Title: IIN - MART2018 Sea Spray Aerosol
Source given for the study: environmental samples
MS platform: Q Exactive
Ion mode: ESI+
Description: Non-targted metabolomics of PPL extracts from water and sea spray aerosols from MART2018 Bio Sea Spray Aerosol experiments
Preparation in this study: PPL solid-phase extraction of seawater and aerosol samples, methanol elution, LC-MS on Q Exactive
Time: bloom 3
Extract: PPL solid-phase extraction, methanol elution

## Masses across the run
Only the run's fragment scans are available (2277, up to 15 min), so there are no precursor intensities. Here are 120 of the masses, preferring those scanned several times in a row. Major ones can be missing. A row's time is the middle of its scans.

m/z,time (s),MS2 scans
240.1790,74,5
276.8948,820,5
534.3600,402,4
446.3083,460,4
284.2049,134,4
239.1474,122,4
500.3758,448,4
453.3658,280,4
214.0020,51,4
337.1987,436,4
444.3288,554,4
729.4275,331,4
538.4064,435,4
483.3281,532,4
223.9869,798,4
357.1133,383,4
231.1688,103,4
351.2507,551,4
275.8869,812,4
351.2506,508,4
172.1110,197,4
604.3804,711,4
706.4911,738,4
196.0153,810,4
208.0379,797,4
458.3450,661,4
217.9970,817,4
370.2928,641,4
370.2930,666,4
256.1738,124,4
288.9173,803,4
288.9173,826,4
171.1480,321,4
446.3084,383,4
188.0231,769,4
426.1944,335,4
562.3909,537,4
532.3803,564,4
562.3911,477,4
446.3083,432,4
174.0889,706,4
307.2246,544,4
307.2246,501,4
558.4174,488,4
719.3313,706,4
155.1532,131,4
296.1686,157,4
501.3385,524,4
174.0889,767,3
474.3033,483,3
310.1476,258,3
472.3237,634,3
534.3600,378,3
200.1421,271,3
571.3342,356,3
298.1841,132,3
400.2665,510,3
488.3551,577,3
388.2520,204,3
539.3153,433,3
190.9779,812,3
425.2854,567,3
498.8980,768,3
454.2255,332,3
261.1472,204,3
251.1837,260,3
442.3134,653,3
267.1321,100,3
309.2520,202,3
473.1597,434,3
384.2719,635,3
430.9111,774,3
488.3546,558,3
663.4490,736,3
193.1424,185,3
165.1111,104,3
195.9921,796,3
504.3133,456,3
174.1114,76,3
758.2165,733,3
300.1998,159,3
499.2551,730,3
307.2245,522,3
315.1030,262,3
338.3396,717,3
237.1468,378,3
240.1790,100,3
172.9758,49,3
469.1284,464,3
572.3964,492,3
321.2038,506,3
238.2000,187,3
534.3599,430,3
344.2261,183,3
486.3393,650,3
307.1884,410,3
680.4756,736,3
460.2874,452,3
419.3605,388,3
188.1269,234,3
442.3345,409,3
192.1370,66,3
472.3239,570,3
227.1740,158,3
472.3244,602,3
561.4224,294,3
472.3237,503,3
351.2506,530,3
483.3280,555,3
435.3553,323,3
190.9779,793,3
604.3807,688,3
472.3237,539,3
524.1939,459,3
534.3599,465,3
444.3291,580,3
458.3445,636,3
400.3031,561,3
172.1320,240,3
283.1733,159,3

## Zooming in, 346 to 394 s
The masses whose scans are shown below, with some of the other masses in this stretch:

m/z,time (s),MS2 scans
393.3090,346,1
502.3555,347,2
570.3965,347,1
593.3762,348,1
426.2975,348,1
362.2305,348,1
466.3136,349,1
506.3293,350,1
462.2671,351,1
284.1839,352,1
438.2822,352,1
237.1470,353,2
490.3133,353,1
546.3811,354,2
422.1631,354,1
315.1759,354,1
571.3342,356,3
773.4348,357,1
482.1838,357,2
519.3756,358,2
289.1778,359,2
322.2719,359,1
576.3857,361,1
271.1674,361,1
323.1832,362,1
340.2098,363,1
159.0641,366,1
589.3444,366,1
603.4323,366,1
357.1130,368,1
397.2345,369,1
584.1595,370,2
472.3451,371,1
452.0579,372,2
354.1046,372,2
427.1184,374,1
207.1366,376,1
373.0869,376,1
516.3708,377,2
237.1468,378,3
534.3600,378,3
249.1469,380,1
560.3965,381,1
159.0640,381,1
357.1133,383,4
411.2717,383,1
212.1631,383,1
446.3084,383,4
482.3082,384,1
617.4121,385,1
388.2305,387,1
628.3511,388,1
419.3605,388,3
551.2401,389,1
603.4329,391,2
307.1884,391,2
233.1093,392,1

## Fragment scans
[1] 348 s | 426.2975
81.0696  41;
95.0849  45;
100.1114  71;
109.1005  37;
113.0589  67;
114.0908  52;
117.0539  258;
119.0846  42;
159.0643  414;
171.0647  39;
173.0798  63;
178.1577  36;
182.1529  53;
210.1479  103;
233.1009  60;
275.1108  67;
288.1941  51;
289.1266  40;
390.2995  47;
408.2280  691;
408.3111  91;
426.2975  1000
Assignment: Tentative composition C27H40NO3+. This spectrum alone may not be enough to confirm it.

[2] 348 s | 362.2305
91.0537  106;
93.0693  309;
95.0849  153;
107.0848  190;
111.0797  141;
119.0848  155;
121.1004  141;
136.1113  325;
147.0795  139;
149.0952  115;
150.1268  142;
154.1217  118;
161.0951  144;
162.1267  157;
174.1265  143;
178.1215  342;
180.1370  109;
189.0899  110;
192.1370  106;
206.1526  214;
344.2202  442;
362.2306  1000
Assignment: C21H32NO4+; most likely C21H31NO4 as [M+H]+. No structure assigned. Estimated probability 0.83.
Annotated peaks:
91.0537 C7H7+
93.0693 C7H9+
95.0849 C7H11+
107.0848 C8H11+
111.0797 C7H11O+
119.0848 C9H11+
121.1004 C9H13+
136.1113 C9H14N+
147.0795 C10H11O+
149.0952 C10H13O+
150.1268 C10H16N+
154.1217 C9H16NO+
161.0951 C11H13O+
162.1267 C11H16N+
174.1265 C12H16N+
178.1215 C11H16NO+
180.1370 C11H18NO+
189.0899 C12H13O2+
192.1370 C12H18NO+
206.1526 C13H20NO+
344.2202 C21H30NO3+ (H2O lost)
362.2306 C21H32NO4+ (precursor)

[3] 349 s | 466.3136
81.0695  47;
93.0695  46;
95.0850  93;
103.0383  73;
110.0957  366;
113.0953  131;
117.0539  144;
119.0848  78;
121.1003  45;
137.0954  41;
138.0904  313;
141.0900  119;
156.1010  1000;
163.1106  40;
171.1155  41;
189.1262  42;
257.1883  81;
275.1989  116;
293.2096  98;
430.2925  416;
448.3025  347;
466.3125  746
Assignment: Composition C26H44NO6+; not identified further. Estimated probability 0.98.
Annotated peaks:
81.0695 C6H9+
93.0695 C7H9+
95.0850 C7H11+
103.0383 C4H7O3+
110.0957 C7H12N+
113.0953 C7H13O+
117.0539 C5H9O3+
119.0848 C9H11+
121.1003 C9H13+
137.0954 C9H13O+
138.0904 C8H12NO+
141.0900 C8H13O2+
156.1010 C8H14NO2+
163.1106 C11H15O+
171.1155 C13H15+
189.1262 C13H17O+
257.1883 C18H25O+
275.1989 C18H27O2+
293.2096 C18H29O3+
430.2925 C26H40NO4+ (2 H2O lost)
448.3025 C26H42NO5+ (H2O lost)
466.3125 C26H44NO6+ (precursor)

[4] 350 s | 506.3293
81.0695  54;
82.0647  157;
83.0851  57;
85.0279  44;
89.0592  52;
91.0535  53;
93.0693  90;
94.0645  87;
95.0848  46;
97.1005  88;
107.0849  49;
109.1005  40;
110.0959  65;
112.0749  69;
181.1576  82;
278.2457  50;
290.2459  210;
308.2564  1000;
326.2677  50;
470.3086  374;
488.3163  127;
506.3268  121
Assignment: C25H48NO9+; most likely C25H47NO9 as [M+H]+. No structure assigned. Estimated probability 0.88.
Annotated peaks:
81.0695 C6H9+
82.0647 C5H8N+
83.0851 C6H11+
85.0279 C4H5O2+
89.0592 C4H9O2+
91.0535 C7H7+
93.0693 C7H9+
94.0645 C6H8N+
95.0848 C7H11+
97.1005 C7H13+
107.0849 C8H11+
109.1005 C8H13+
110.0959 C7H12N+
112.0749 C6H10NO+
181.1576 C12H21O+
278.2457 C18H32NO+
308.2564 C19H34NO2+
326.2677 C19H36NO3+
470.3086 C25H44NO7+ (2 H2O lost)
506.3268 C25H48NO9+ (precursor)

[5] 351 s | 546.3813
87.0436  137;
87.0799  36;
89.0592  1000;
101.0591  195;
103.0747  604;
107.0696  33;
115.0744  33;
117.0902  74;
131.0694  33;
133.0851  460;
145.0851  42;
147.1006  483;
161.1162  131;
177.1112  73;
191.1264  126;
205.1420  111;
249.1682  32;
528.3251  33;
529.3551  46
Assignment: Tentative composition C25H56NO11+. Estimated probability 0.61.
Candidates for C25H52O11 [M+NH4]+, with the chance of each:
CCCCOCCOCCOCCOCCOCCOCCOCCOCCOCCOCCOC 24%
something else 76%
Annotated peaks:
87.0436 C4H7O2+
89.0592 C4H9O2+
101.0591 C5H9O2+
103.0747 C5H11O2+
117.0902 C6H13O2+
133.0851 C6H13O3+
145.0851 C7H13O3+
147.1006 C7H15O3+
161.1162 C8H17O3+
177.1112 C8H17O4+
191.1264 C9H19O4+
205.1420 C10H21O4+
529.3551 C25H53O11+ (NH3 lost)

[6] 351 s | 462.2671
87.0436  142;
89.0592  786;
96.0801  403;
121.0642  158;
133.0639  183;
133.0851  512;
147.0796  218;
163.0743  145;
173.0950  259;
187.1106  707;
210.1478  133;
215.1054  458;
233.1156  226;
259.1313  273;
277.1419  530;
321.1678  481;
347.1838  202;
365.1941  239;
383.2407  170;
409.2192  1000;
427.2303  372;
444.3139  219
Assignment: Tentative composition C22H40NO9+. Estimated probability 0.56.
Annotated peaks:
87.0436 C4H7O2+
89.0592 C4H9O2+
96.0801 C6H10N+
121.0642 C8H9O+
133.0639 C9H9O+
133.0851 C6H13O3+
147.0796 C10H11O+
163.0743 C10H11O2+
173.0950 C12H13O+
187.1106 C13H15O+
210.1478 C12H20NO2+
215.1054 C14H15O2+
233.1156 C14H17O3+
347.1838 C20H27O5+
365.1941 C20H29O6+
383.2407 C21H35O6+ (CH5NO3 lost)
409.2192 C22H33O7+ (2 H2O + NH3 lost)
427.2303 C22H35O8+ (H2O + NH3 lost)

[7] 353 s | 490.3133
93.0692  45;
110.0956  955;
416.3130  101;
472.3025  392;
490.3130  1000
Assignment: Composition C28H44NO6+; not identified further. Estimated probability 1.00.
Annotated peaks:
93.0692 C7H9+
110.0956 C7H12N+
416.3130 C26H42NO3+ (C2H2O3 lost)
472.3025 C28H42NO5+ (H2O lost)
490.3130 C28H44NO6+ (precursor)

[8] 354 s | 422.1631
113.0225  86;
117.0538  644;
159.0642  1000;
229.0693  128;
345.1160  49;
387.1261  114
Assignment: C17H28NO11+; most likely C17H24O11 as [M+NH4]+. No structure assigned. Estimated probability 0.93. Likely class: Glycerolipids.
Annotated peaks:
113.0225 C5H5O3+
117.0538 C5H9O3+
159.0642 C7H11O4+
229.0693 C10H13O6+
345.1160 C15H21O9+ (C2H7NO2 lost)
387.1261 C17H23O10+ (H2O + NH3 lost)

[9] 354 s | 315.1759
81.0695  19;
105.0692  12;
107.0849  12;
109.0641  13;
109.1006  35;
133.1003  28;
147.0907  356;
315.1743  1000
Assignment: Low-mass fragments fit 133.1003 C10H13+, 109.1006 C8H13+, 81.0695 C6H9+.

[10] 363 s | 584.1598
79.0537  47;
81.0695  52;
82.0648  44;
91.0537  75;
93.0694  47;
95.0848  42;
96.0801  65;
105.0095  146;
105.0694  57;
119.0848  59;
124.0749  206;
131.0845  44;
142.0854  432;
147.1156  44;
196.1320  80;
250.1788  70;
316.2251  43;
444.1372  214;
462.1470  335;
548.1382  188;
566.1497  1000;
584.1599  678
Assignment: Neutral losses: H2O to 566.1497, 2 H2O to 548.1382. Low-mass fragments fit 142.0854 C7H12NO2+, 124.0749 C7H10NO+, 119.0848 C9H11+, 105.0694 C8H9+, 96.0801 C6H10N+, 91.0537 C7H7+, 81.0695 C6H9+. Tentative formulas, best first: C22H37Cl2NNaO11+ 0.13.

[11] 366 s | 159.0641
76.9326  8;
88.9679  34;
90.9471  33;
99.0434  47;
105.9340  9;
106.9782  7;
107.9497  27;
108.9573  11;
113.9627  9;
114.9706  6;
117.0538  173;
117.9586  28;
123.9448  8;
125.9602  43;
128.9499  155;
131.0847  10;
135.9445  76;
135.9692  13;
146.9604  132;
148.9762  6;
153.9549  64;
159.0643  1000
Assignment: Likely inorganic or metal-containing ion. Estimated probability 0.80.

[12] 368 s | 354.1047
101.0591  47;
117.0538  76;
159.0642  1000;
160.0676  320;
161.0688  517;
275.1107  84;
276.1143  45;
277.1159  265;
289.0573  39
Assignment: Low-mass fragments fit 159.0642 C7H11O4+, 117.0538 C5H9O3+.

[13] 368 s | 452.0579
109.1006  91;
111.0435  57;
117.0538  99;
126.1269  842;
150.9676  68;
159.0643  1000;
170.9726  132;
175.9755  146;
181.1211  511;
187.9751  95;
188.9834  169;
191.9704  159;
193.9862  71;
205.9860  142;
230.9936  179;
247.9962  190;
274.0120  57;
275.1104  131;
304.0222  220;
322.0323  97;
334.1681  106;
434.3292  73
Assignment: Low-mass fragments fit 159.0643 C7H11O4+, 126.1269 C8H16N+, 117.0538 C5H9O3+, 111.0435 C6H7O2+, 109.1006 C8H13+.

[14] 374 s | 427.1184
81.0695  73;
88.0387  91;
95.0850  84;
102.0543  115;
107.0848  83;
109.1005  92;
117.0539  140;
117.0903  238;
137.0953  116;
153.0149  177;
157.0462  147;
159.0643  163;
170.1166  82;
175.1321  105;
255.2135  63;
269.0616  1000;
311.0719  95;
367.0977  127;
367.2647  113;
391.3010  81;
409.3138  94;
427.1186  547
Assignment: C17H24NaO11+; most likely C17H24O11 as [M+Na]+. No structure assigned. Estimated probability 0.91. Likely class: Glycerolipids. This scan alone may not settle the call.
Annotated peaks:
81.0695 C6H9+
95.0850 C7H11+
107.0848 C8H11+
109.1005 C8H13+
117.0539 C5H9O3+
117.0903 C6H13O2+
137.0953 C9H13O+
153.0149 C5H6NaO4+
157.0462 C5H10NaO4+
159.0643 C7H11O4+
175.1321 C9H19O3+
269.0616 C10H14NaO7+
311.0719 C12H16NaO8+
367.0977 C15H20NaO9+ (C2H4O2 lost)
427.1186 C17H24NaO11+ (precursor)

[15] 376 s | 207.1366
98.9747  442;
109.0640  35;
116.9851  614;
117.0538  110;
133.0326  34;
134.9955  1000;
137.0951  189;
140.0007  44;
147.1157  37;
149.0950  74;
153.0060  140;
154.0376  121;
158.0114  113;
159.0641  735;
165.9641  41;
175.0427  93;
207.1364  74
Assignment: Tentative composition C13H19O2+. Some main peaks are unassigned, so the spectrum may be mixed.

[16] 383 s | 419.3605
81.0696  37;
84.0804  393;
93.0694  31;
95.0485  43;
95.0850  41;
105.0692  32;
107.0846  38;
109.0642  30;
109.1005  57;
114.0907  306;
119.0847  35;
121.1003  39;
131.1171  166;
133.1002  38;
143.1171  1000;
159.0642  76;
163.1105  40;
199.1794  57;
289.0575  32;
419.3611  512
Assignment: C26H47N2O2+; most likely C26H46N2O2 as [M+H]+. No structure assigned. Estimated probability 0.74.
Annotated peaks:
84.0804 C5H10N+
95.0485 C6H7O+
95.0850 C7H11+
109.1005 C8H13+
114.0907 C6H12NO+
131.1171 C6H15N2O+
143.1171 C7H15N2O+
199.1794 C11H23N2O+
419.3611 C26H47N2O2+ (precursor)

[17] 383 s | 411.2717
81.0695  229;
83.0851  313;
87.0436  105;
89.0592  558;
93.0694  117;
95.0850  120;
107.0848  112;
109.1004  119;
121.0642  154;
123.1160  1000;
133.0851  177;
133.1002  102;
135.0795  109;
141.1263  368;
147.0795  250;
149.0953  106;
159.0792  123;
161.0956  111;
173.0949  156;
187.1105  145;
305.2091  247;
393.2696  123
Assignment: Tentative composition C23H39O6+. Estimated probability 0.54.
Annotated peaks:
81.0695 C6H9+
83.0851 C6H11+
87.0436 C4H7O2+
93.0694 C7H9+
95.0850 C7H11+
107.0848 C8H11+
109.1004 C8H13+
121.0642 C8H9O+
123.1160 C9H15+
133.1002 C10H13+
135.0795 C9H11O+
141.1263 C9H17O+
147.0795 C10H11O+
149.0953 C10H13O+
159.0792 C11H11O+
161.0956 C11H13O+
173.0949 C12H13O+
187.1105 C13H15O+
305.2091 C19H29O3+

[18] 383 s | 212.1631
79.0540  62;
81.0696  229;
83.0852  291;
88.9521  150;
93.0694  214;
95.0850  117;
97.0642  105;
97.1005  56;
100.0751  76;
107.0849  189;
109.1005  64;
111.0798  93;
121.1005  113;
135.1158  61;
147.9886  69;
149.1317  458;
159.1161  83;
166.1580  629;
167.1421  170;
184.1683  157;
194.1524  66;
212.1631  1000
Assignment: Composition C12H22NO2+; not identified further. Estimated probability 1.00.
Annotated peaks:
79.0540 C6H7+
81.0696 C6H9+
83.0852 C6H11+
93.0694 C7H9+
95.0850 C7H11+
97.0642 C6H9O+
97.1005 C7H13+
100.0751 C5H10NO+
107.0849 C8H11+
109.1005 C8H13+
111.0798 C7H11O+
121.1005 C9H13+ (C3H9NO2 lost)
135.1158 C10H15+ (C2H7NO2 lost)
149.1317 C11H17+ (CH5NO2 lost)
159.1161 C12H15+ (2 H2O + NH3 lost)
166.1580 C11H20N+ (CH2O2 lost)
167.1421 C11H19O+ (CH3NO lost)
184.1683 C11H22NO+ (CO lost)
194.1524 C12H20NO+ (H2O lost)
212.1631 C12H22NO2+ (precursor)

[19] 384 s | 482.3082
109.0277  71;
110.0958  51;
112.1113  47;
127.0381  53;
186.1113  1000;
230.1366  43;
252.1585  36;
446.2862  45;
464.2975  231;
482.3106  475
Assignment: Composition C26H44NO7+; not identified further. Estimated probability 0.99.
Annotated peaks:
109.0277 C6H5O2+
110.0958 C7H12N+
112.1113 C7H14N+
127.0381 C6H7O3+
186.1113 C9H16NO3+
230.1366 C11H20NO4+
446.2862 C26H40NO5+ (2 H2O lost)
464.2975 C26H42NO6+ (H2O lost)
482.3106 C26H44NO7+ (precursor)

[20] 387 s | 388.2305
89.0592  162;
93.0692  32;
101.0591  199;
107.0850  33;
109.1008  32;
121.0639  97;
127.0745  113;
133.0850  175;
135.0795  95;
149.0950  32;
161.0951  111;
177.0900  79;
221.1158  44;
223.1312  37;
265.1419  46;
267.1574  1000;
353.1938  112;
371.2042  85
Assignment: C19H34NO7+; most likely C19H30O7 as [M+NH4]+. No structure assigned. Estimated probability 0.85.
Annotated peaks:
89.0592 C4H9O2+
101.0591 C5H9O2+
121.0639 C8H9O+
127.0745 C7H11O2+
133.0850 C6H13O3+
135.0795 C9H11O+
161.0951 C11H13O+
177.0900 C11H13O2+
267.1574 C15H23O4+
353.1938 C19H29O6+ (H2O + NH3 lost)
371.2042 C19H31O7+ (NH3 lost)

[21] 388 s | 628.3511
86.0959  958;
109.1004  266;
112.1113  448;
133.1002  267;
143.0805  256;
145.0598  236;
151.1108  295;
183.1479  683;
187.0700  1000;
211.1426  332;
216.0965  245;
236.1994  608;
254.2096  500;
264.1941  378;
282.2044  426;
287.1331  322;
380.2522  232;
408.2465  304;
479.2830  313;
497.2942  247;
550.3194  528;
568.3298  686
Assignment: Neutral losses: C2H4O2 to 568.3298. Low-mass fragments fit 151.1108 C10H15O+, 145.0598 C5H9N2O3+, 143.0805 C6H11N2O2+, 133.1002 C10H13+, 112.1113 C7H14N+, 109.1004 C8H13+, 86.0959 C5H12N+.

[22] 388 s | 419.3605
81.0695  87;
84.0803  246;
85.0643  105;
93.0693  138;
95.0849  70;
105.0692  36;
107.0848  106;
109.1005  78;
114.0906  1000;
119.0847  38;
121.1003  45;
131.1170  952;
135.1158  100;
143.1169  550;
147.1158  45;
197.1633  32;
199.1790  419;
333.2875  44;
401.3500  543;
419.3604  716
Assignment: C26H47N2O2+; most likely C26H46N2O2 as [M+H]+. No structure assigned. Estimated probability 0.86.
Annotated peaks:
81.0695 C6H9+
84.0803 C5H10N+
85.0643 C5H9O+
93.0693 C7H9+
95.0849 C7H11+
107.0848 C8H11+
109.1005 C8H13+
114.0906 C6H12NO+
121.1003 C9H13+
131.1170 C6H15N2O+
135.1158 C10H15+
143.1169 C7H15N2O+
147.1158 C11H15+
199.1790 C11H23N2O+
333.2875 C21H37N2O+ (C5H10O lost)
401.3500 C26H45N2O+ (H2O lost)
419.3604 C26H47N2O2+ (precursor)

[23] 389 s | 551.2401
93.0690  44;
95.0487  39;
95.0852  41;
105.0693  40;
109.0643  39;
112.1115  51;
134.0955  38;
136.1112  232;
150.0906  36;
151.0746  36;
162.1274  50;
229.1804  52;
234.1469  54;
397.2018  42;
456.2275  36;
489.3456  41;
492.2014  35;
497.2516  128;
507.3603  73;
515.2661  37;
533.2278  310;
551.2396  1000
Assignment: Low-mass fragments fit 151.0746 C9H11O2+, 150.0906 C9H12NO+, 136.1112 C9H14N+, 134.0955 C9H12N+, 112.1115 C7H14N+, 109.0643 C7H9O+, 105.0693 C8H9+, 95.0852 C7H11+, 95.0487 C6H7O+, 93.0690 C7H9+.

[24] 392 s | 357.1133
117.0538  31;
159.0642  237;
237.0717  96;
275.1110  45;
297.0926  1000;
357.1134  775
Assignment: C14H22NaO9+; most likely C14H22O9 as [M+Na]+. No structure assigned. Estimated probability 1.00.
Candidates for C14H22O9 [M+Na]+, with the chance of each:
[2-acetyloxy-3-(2,3-diacetyloxypropoxy)propyl] acetate, CC(=O)OCC(COCC(COC(C)=O)OC(C)=O)OC(C)=O 43%
CC(=O)OCC(COC(C)=O)OCC(COC(C)=O)OC(C)=O 13%
CC(=O)OCC(COC(C)=O)OC(COC(C)=O)COC(C)=O 9%
something else 35%
Annotated peaks:
159.0642 C7H11O4+
237.0717 C10H14NaO5+
275.1110 C12H19O7+ (C2H3NaO2 lost)
297.0926 C12H18NaO7+ (C2H4O2 lost)
357.1134 C14H22NaO9+ (precursor)

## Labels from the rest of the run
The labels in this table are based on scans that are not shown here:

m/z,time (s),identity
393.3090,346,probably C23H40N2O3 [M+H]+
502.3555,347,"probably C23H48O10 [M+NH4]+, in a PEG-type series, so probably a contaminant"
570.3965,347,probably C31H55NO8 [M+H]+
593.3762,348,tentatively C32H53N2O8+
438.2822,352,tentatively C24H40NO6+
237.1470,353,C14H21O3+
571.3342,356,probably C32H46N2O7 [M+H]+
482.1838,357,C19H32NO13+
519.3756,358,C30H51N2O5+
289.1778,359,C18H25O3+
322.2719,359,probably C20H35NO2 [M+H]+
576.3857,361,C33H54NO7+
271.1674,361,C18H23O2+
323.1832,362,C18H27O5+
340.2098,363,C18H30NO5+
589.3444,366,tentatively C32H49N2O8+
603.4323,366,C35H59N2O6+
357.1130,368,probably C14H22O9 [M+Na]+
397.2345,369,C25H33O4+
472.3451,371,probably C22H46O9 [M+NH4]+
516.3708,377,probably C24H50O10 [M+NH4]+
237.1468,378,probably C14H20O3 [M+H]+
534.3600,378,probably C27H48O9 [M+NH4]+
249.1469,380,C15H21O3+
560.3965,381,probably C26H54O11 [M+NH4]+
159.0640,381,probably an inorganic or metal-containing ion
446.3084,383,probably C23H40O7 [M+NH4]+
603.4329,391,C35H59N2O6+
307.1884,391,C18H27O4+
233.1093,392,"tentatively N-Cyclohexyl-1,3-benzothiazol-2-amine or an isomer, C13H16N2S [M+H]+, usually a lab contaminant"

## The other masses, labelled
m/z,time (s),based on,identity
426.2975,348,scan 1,tentatively C27H40NO3+
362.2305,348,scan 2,probably C21H31NO4 [M+H]+
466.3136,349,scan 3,C26H44NO6+
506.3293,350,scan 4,probably C25H47NO9 [M+H]+
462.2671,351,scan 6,tentatively C22H40NO9+
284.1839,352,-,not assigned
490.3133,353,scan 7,C28H44NO6+
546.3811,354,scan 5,"tentatively C25H56NO11+, in a PEG-type series, so probably a contaminant"
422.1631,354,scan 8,probably C17H24O11 [M+NH4]+
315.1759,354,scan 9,not assigned
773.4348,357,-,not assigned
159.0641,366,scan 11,probably an inorganic or metal-containing ion
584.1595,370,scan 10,not assigned
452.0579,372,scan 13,not assigned
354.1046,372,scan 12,not assigned
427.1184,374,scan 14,probably C17H24O11 [M+Na]+
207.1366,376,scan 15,tentatively C13H19O2+ (the spectrum may be mixed)
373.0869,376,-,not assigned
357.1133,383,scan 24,probably C14H22O9 [M+Na]+
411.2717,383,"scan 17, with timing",probably [M+H-H2O]+ of the molecule that gives 446.3084 (C23H40O7)
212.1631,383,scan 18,C12H22NO2+
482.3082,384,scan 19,C26H44NO7+
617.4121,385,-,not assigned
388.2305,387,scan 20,probably C19H30O7 [M+NH4]+
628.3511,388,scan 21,not assigned
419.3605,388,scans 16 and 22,probably C26H46N2O2 [M+H]+
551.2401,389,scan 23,not assigned

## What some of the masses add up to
- At 383 s, 2 masses probably come from one molecule, C23H40O7: 446.3084 [M+NH4]+ and 411.2717 [M+H-H2O]+.